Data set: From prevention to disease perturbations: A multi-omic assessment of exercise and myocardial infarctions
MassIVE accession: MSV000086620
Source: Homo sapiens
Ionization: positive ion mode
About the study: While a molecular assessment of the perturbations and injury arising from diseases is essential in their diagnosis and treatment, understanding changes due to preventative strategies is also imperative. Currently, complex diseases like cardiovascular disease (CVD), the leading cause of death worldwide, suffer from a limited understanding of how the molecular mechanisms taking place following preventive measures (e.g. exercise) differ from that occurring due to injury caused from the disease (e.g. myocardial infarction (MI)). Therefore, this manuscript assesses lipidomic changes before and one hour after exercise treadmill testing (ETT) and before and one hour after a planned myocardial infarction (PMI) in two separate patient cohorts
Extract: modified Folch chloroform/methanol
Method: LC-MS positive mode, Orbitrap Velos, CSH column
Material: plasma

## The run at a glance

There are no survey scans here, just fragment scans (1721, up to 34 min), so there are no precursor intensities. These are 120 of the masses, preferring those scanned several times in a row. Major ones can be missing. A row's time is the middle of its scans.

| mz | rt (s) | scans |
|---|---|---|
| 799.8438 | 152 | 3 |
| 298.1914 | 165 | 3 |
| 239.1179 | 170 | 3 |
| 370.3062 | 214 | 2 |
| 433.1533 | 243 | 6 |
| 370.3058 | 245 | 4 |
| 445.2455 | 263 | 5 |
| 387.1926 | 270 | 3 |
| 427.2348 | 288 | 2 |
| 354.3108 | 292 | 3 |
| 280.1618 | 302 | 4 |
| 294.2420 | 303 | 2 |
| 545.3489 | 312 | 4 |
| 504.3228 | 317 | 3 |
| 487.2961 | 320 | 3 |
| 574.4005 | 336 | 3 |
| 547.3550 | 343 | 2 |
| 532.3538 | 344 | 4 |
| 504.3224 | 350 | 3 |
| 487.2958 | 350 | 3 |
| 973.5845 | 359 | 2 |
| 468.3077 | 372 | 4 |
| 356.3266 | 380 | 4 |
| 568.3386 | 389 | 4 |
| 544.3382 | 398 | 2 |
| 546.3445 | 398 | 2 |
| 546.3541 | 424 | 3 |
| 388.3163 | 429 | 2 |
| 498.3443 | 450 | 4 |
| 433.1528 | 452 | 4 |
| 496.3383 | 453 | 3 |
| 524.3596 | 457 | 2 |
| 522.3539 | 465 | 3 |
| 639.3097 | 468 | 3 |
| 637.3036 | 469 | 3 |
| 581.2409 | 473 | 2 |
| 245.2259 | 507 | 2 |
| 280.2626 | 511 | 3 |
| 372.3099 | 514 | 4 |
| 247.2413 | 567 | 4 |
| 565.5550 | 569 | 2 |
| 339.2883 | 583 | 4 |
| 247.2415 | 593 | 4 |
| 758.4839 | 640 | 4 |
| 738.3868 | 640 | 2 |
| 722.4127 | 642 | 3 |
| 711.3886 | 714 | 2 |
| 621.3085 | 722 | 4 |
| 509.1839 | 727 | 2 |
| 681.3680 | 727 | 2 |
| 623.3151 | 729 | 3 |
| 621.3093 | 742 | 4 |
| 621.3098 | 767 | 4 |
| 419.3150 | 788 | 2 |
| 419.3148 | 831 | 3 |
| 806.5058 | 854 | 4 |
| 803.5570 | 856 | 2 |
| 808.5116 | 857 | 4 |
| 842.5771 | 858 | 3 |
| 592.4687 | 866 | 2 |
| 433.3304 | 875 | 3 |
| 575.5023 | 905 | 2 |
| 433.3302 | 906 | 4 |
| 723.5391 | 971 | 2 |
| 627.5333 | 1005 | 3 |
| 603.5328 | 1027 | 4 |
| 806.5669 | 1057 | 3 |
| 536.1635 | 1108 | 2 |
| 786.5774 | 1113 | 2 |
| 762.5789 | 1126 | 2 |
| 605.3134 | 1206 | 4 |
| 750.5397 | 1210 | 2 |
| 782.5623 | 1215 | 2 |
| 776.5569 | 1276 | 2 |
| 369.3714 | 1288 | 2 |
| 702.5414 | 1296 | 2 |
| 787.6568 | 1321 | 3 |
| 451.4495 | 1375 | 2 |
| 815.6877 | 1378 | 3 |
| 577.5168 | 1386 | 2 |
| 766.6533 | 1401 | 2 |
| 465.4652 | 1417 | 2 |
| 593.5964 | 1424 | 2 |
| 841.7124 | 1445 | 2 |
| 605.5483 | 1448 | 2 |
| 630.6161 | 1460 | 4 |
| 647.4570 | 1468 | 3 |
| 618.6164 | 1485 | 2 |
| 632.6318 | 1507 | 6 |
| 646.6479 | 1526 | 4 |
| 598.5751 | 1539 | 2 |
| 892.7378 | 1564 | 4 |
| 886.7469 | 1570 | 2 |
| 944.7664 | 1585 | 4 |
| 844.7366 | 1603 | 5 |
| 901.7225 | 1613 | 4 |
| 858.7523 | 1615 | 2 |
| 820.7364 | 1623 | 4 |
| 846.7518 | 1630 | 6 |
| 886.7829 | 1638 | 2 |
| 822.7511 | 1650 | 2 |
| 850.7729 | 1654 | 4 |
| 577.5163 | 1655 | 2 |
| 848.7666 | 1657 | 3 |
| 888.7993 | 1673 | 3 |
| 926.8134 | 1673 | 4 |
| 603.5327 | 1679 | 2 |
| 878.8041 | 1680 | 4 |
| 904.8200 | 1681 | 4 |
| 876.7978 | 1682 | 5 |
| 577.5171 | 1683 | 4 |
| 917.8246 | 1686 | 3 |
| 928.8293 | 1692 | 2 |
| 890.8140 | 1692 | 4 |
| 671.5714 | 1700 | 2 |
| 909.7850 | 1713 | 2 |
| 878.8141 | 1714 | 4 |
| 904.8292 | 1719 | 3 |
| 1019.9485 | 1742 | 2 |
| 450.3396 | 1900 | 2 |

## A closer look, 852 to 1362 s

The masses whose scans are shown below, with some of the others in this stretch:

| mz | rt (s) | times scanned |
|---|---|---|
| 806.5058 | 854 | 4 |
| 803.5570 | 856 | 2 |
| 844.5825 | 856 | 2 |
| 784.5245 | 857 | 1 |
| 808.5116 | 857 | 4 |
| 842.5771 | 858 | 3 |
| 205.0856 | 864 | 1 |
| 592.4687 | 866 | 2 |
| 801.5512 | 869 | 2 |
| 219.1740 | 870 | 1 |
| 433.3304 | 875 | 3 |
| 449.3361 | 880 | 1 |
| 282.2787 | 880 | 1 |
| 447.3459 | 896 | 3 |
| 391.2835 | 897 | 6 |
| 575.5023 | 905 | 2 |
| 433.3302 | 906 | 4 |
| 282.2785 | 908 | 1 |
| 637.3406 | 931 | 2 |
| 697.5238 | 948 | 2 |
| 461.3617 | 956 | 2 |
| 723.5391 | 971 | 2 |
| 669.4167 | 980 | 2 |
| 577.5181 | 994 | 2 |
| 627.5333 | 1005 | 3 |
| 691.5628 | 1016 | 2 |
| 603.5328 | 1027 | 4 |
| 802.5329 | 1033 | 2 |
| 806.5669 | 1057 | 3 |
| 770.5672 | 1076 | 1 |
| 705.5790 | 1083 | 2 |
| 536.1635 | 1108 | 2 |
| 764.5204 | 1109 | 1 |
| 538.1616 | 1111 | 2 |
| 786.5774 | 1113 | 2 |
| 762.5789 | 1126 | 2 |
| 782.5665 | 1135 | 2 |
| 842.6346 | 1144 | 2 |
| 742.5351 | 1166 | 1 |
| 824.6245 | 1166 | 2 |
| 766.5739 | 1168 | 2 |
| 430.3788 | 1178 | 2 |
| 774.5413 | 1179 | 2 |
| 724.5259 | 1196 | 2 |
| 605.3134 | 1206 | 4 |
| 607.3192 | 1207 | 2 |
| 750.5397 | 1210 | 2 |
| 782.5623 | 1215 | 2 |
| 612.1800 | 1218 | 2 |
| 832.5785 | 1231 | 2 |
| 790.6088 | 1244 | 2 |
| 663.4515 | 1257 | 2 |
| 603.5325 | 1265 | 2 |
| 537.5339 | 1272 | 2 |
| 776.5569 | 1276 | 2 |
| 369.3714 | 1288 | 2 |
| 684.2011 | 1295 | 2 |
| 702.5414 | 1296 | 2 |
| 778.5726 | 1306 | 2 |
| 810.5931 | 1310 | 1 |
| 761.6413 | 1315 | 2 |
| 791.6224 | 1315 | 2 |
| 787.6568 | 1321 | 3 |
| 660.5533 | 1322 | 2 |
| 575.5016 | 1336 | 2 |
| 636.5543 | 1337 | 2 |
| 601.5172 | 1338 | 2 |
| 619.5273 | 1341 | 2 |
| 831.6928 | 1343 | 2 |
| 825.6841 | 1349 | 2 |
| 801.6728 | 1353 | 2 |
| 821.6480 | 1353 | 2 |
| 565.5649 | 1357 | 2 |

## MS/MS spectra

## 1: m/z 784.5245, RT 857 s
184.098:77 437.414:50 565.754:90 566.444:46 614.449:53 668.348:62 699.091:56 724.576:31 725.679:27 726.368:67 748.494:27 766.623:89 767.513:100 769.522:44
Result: Tentative composition C48H70N3O6+. This ion alone may not settle the call. Much of the strong signal is not assigned to this ion.

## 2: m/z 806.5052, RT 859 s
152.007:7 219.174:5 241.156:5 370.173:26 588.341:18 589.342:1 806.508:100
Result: Tentatively CC(C)Cc1cc(Cn2c(=O)n(Cc3cc(CC(C)C)c(O)c(C(C)(C)C)c3)c(=O)n(Cc3cc(CC(C)C)c(O)c(C(C)(C)C)c3)c2=O)cc(C(C)(C)C)c1O or a related isomer (C48H69N3O6, [M+Na]+). Estimated probability 0.51.
Annotated peaks: 806.508: C48H69N3NaO6+ precursor; 370.173: C18H25N3NaO4+; 241.156: C15H22NaO+; 219.174: C15H23O+; 152.007: C3H3N3NaO3+

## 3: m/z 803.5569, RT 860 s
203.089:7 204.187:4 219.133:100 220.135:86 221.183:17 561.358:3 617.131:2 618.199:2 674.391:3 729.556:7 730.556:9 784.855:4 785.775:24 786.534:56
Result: Tentative composition C48H73N4O6+. What was isolated is the M+2 isotope of that ion.

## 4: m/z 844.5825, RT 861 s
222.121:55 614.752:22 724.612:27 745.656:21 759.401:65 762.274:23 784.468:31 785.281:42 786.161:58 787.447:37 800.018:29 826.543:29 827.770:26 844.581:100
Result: Tentative composition C49H83NO8P+. This scan alone may not settle the call.

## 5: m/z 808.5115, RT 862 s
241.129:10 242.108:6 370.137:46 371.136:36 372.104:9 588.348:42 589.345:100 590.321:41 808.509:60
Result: Tentative composition C48H69N3NaO6+. What was isolated is the M+2 isotope of that ion.

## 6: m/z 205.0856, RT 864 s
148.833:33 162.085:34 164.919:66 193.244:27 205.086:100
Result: Tentative composition C12H13O3+.

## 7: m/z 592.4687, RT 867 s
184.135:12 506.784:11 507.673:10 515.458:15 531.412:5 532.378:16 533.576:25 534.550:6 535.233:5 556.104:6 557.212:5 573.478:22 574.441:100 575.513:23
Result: Composition C32H67NO6P+; not identified further. This scan alone may not settle the call.

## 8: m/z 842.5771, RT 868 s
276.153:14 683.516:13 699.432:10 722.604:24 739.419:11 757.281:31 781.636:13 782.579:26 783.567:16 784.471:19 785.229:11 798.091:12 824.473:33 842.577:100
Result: Tentative composition C50H76N5O6+. This ion alone may not settle the call.

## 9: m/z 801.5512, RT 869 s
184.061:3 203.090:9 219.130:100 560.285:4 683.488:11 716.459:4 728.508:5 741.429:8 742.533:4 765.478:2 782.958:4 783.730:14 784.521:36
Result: Tentative composition C48H73N4O6+. This scan alone may not settle the call. Much of the strong signal is not assigned to this ion.

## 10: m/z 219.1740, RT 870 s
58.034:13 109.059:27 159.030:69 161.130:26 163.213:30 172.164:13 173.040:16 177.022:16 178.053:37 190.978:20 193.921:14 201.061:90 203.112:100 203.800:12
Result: Tentative composition C15H23O+. This scan alone may not settle the call. Much of the strong signal is not assigned to this ion.

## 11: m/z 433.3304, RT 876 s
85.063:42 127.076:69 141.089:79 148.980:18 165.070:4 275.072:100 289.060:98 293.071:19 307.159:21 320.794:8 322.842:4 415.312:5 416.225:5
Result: Tentative composition C27H45O4+. This scan alone may not settle the call. Much of the strong signal is not assigned to this ion.

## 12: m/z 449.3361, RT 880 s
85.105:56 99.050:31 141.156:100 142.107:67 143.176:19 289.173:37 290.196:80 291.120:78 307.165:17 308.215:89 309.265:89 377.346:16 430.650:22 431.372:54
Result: Tentative composition C26H45N2O4+. This scan alone may not settle the call. Much of the strong signal is not assigned to this ion.

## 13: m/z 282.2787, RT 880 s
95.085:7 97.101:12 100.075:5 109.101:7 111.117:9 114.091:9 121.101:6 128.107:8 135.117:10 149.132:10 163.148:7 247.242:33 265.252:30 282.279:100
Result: Tentatively the lipid FA 18:1 amide (C18H35NO, [M+H]+). Estimated probability 0.61.
Annotated peaks: 282.279: C18H36NO+ precursor; 265.252: C18H33O+ (loss of NH3); 247.242: C18H31+ (loss of H2O + NH3); 149.132: C11H17+; 135.117: C10H15+; 128.107: C7H14NO+ (loss of C11H22); 121.101: C9H13+; 114.091: C6H12NO+ (loss of C12H24); 111.117: C8H15+ (loss of C10H21NO); 109.101: C8H13+ (loss of C10H23NO); 100.075: C5H10NO+ (loss of C13H26); 97.101: C7H13+ (loss of C11H23NO); 95.085: C7H11+ (loss of C11H25NO)

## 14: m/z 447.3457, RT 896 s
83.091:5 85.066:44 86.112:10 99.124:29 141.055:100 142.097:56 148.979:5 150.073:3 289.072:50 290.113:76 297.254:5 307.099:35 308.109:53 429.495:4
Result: Tentative composition C28H47O4+. Much of the strong signal is not assigned to this ion.

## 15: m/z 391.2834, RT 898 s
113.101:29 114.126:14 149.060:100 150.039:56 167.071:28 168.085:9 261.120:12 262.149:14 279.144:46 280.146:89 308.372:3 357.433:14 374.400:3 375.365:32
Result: Tentative composition C24H39O4+. Much of the strong signal is not assigned to this ion.

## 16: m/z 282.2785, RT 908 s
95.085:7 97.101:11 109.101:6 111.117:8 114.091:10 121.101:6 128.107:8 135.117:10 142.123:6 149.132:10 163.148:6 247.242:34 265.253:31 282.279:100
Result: Tentatively the lipid FA 18:1 amide (C18H35NO, [M+H]+). Estimated probability 0.61.
Annotated peaks: 282.279: C18H36NO+ precursor; 265.253: C18H33O+ (loss of NH3); 247.242: C18H31+ (loss of H2O + NH3); 149.132: C11H17+; 142.123: C8H16NO+ (loss of C10H20); 135.117: C10H15+; 128.107: C7H14NO+ (loss of C11H22); 121.101: C9H13+; 114.091: C6H12NO+ (loss of C12H24); 111.117: C8H15+ (loss of C10H21NO); 109.101: C8H13+ (loss of C10H23NO); 97.101: C7H13+ (loss of C11H23NO); 95.085: C7H11+ (loss of C11H25NO)

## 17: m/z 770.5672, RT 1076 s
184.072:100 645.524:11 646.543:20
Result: Composition C43H81NO8P+; not identified further. Estimated probability 0.93. Likely class: Glycerophospholipids.

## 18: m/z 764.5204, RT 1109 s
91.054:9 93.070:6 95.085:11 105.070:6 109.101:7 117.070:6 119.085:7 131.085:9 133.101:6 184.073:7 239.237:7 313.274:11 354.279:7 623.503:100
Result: Composition C43H75NO8P+; not identified further. Estimated probability 1.00. Likely class: Glycerophospholipids.
Annotated peaks: 623.503: C41H67O4+ (loss of C2H8NO4P); 354.279: C24H36NO+; 313.274: C19H37O3+; 239.237: C16H31O+; 184.073: C5H15NO4P+; 133.101: C10H13+; 131.085: C10H11+; 119.085: C9H11+; 117.070: C9H9+; 109.101: C8H13+; 105.070: C8H9+; 95.085: C7H11+; 93.070: C7H9+; 91.054: C7H7+

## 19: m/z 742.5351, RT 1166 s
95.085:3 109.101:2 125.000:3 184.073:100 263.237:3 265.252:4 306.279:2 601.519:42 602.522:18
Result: Composition C41H77NO8P+; not identified further. Estimated probability 0.99.
Annotated peaks: 601.519: C39H69O4+ (loss of C2H8NO4P); 265.252: C18H33O+; 184.073: C5H15NO4P+

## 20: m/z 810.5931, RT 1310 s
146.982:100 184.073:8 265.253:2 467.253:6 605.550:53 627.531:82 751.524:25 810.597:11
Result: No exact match. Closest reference: PC 34:1 ([M+Na]+ 782.5670), shifted by +28.0313 (+C2H4). 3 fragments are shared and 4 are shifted. Ion C44H86NNaO8P+, neutral C44H86NO8P. Suggests C2H4 more (chain two carbons longer, or two methyls). Treat the relationship as a lead only.
Annotated peaks: 810.597: C44H86NNaO8P+ precursor; 467.253: C23H41NaO6P+; 146.982: C2H5NaO4P+

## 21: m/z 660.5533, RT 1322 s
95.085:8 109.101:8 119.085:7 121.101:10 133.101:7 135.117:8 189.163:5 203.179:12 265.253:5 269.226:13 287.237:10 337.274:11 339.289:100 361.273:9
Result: Tentative composition C41H74NO5+.
Annotated peaks: 361.273: C23H37O3+; 339.289: C21H39O3+; 337.274: C21H37O3+; 287.237: C20H31O+; 269.226: C20H29+; 265.253: C18H33O+; 203.179: C15H23+; 189.163: C14H21+; 135.117: C10H15+; 133.101: C10H13+; 121.101: C9H13+; 119.085: C9H11+; 109.101: C8H13+; 95.085: C7H11+

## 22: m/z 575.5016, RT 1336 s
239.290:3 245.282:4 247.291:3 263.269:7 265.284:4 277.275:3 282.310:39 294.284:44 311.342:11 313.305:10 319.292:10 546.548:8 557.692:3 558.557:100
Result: Composition C37H67O4+; not identified further. This scan alone may not settle the call. Much of the strong signal is not assigned to this ion.

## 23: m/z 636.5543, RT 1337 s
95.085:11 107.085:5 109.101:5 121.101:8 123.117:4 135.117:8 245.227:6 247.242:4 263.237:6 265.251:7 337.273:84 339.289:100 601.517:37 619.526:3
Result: Level 3: DG 18:1_18:2 | C39H70O5 | [M+NH4]+.
Annotated peaks: 601.517: C39H69O4+ (loss of H2O + NH3); 339.289: C21H39O3+; 337.273: C21H37O3+; 263.237: C18H31O+; 245.227: C18H29+; 135.117: C10H15+; 123.117: C9H15+; 121.101: C9H13+; 109.101: C8H13+; 107.085: C8H11+; 95.085: C7H11+

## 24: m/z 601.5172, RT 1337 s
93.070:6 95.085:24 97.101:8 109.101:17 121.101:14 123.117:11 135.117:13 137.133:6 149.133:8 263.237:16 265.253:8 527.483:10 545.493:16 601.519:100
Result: Comes out with scan 23, and the two masses fit one molecule, C39H70O5, as [M+NH4]+ there and [M+H-H2O]+ here. So this ion is probably C39H69O4+.
Annotated peaks: 601.519: C39H69O4+ precursor; 545.493: C36H65O3+ (loss of C3H4O); 527.483: C36H63O2+ (loss of C3H6O2); 265.253: C18H33O+; 263.237: C18H31O+; 149.133: C11H17+; 137.133: C10H17+; 135.117: C10H15+; 123.117: C9H15+; 121.101: C9H13+; 109.101: C8H13+; 97.101: C7H13+; 95.085: C7H11+; 93.070: C7H9+

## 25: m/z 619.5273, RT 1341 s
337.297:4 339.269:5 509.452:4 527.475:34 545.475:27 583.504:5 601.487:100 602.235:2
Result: Comes out with scan 23, and together they fit one molecule, C39H70O5, as [M+NH4]+ there and [M+H]+ here. So this ion is probably C39H71O5+.

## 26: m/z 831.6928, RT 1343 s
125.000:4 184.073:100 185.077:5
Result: Ion C47H96N2O7P+, likely [M+H]+ of C47H95N2O7P; structure open. Estimated probability 0.85.
Annotated peaks: 184.073: C5H15NO4P+; 125.000: C2H6O4P+

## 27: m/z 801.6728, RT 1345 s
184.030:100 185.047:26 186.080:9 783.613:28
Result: Probably SM 41:2;O2, C46H91N2O6P, as [M+H]+. What was isolated is the M+2 isotope of that ion. Estimated probability 0.77.

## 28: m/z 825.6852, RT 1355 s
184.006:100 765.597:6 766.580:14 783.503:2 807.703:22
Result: Probably SM 43:3;O2, C48H93N2O6P, as [M+H]+. This scan alone may not settle the call. Estimated probability 0.81.

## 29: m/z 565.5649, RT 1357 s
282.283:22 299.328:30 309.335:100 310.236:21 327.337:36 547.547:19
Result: Composition C36H73N2O2+; not identified further. This scan alone may not settle the call. Much of the strong signal is not assigned to this ion.

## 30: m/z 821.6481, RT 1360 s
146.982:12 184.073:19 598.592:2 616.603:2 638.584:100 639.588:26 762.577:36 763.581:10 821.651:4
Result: Ion C46H91N2NaO6P+, likely [M+Na]+ of C46H91N2O6P; structure open. Estimated probability 0.99. Likely class: Sphingolipids.
Annotated peaks: 821.651: C46H91N2NaO6P+ precursor; 762.577: C43H82NNaO6P+ (loss of C3H9N); 146.982: C2H5NaO4P+

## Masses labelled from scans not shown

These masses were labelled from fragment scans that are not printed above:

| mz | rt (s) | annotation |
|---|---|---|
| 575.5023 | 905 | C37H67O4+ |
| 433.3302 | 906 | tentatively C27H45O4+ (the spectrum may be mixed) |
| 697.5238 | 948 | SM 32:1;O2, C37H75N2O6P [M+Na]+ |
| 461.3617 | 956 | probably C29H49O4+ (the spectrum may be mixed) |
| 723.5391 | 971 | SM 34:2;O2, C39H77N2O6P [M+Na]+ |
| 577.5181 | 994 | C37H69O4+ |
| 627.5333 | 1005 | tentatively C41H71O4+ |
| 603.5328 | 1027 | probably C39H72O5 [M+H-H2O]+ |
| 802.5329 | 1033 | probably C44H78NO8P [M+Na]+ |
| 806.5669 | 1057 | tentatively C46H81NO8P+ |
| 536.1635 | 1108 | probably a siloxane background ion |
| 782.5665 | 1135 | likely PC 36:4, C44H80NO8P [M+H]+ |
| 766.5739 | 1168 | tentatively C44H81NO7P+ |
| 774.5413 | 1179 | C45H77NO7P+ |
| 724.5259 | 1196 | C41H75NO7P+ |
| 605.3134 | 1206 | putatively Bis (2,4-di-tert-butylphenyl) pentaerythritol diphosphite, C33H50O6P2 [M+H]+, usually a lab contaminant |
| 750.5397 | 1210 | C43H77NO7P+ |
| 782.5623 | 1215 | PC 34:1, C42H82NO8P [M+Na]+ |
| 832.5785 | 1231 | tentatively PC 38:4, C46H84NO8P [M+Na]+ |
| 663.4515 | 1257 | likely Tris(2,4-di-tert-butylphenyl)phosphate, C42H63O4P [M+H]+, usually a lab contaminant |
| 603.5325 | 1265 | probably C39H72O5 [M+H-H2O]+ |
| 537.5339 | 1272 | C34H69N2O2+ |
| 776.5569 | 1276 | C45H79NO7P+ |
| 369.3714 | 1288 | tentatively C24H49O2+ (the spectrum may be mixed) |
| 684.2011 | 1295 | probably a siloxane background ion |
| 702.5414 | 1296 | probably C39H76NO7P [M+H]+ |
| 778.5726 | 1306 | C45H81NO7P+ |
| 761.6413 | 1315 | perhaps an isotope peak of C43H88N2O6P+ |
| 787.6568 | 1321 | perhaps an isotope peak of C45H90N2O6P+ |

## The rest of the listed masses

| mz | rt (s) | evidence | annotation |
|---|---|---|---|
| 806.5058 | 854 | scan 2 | tentatively CC(C)Cc1cc(Cn2c(=O)n(Cc3cc(CC(C)C)c(O)c(C(C)(C)C)c3)c(=O)n(Cc3cc(CC(C)C)c(O)c(C(C)(C)C)c3)c2=O)cc(C(C)(C)C)c1O or an isomer, C48H69N3O6 [M+Na]+, usually a lab contaminant |
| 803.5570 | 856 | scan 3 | perhaps an isotope peak of C48H73N4O6+ |
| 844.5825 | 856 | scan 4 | tentatively C49H83NO8P+ |
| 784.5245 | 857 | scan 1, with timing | probably [M+H]+ of the molecule that gives 806.5058 (C48H69N3O6), usually a lab contaminant |
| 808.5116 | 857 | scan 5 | perhaps an isotope peak of C48H69N3NaO6+ |
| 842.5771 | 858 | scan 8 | tentatively C50H76N5O6+ |
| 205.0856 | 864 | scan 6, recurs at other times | tentatively C12H13O3+ (perhaps background, or a peak's tail) |
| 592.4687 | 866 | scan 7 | probably C32H67NO6P+ |
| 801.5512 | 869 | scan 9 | tentatively C48H73N4O6+ (the spectrum may be mixed) |
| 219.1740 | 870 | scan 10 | tentatively C15H23O+ (the spectrum may be mixed) |
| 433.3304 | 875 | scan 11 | tentatively C27H45O4+ (the spectrum may be mixed) |
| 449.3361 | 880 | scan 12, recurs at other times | tentatively C26H45N2O4+ (the spectrum may be mixed) (perhaps background, or a peak's tail) |
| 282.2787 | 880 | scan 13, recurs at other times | tentatively FA 18:1 amide, C18H35NO [M+H]+, usually a lab contaminant (perhaps background, or a peak's tail) |
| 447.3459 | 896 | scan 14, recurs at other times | tentatively C28H47O4+ (the spectrum may be mixed) (perhaps background, or a peak's tail) |
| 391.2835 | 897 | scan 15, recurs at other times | tentatively C24H39O4+ (the spectrum may be mixed) (perhaps background, or a peak's tail) |
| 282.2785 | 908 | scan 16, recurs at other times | tentatively FA 18:1 amide, C18H35NO [M+H]+, usually a lab contaminant (perhaps background, or a peak's tail) |
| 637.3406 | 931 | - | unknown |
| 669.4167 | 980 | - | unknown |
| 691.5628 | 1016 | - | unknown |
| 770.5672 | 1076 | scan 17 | C43H81NO8P+ |
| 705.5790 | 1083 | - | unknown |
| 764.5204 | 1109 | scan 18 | C43H75NO8P+ |
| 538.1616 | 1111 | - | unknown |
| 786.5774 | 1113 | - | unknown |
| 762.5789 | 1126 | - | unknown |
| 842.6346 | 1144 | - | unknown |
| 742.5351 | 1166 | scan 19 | C41H77NO8P+ |
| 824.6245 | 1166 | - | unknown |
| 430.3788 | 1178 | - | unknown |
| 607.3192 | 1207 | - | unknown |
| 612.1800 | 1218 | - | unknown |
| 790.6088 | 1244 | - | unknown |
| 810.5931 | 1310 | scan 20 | probably C44H86NO8P [M+Na]+ |
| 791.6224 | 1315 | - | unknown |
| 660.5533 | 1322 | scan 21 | tentatively C41H74NO5+ |
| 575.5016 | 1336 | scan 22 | probably C37H67O4+ (the spectrum may be mixed) |
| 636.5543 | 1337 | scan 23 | DG 18:1_18:2, C39H70O5 [M+NH4]+ |
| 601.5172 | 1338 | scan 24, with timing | probably [M+H-H2O]+ of the molecule that gives 636.5543 (DG 18:1_18:2) |
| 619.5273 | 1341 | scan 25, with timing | probably [M+H]+ of the molecule that gives 636.5543 (DG 18:1_18:2) |
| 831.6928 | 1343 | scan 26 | probably C47H95N2O7P [M+H]+ |
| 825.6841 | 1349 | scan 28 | likely SM 43:3;O2, C48H93N2O6P [M+H]+ |
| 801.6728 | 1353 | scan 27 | perhaps an isotope peak of C46H92N2O6P+ |
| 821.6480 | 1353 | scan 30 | probably C46H91N2O6P [M+Na]+ |
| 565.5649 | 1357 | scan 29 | probably C36H73N2O2+ (the spectrum may be mixed) |

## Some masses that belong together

- At 854 s, 2 masses probably come from one molecule, tentatively CC(C)Cc1cc(Cn2c(=O)n(Cc3cc(CC(C)C)c(O)c(C(C)(C)C)c3)c(=O)n(Cc3cc(CC(C)C)c(O)c(C(C)(C)C)c3)c2=O)cc(C(C)(C)C)c1O or an isomer (C48H69N3O6), usually a lab contaminant: 806.5058 [M+Na]+ and 784.5245 [M+H]+.
- At 1337 s, 3 masses probably come from one molecule, DG 18:1_18:2 (C39H70O5): 636.5543 [M+NH4]+, 619.5273 [M+H]+ and 601.5172 [M+H-H2O]+.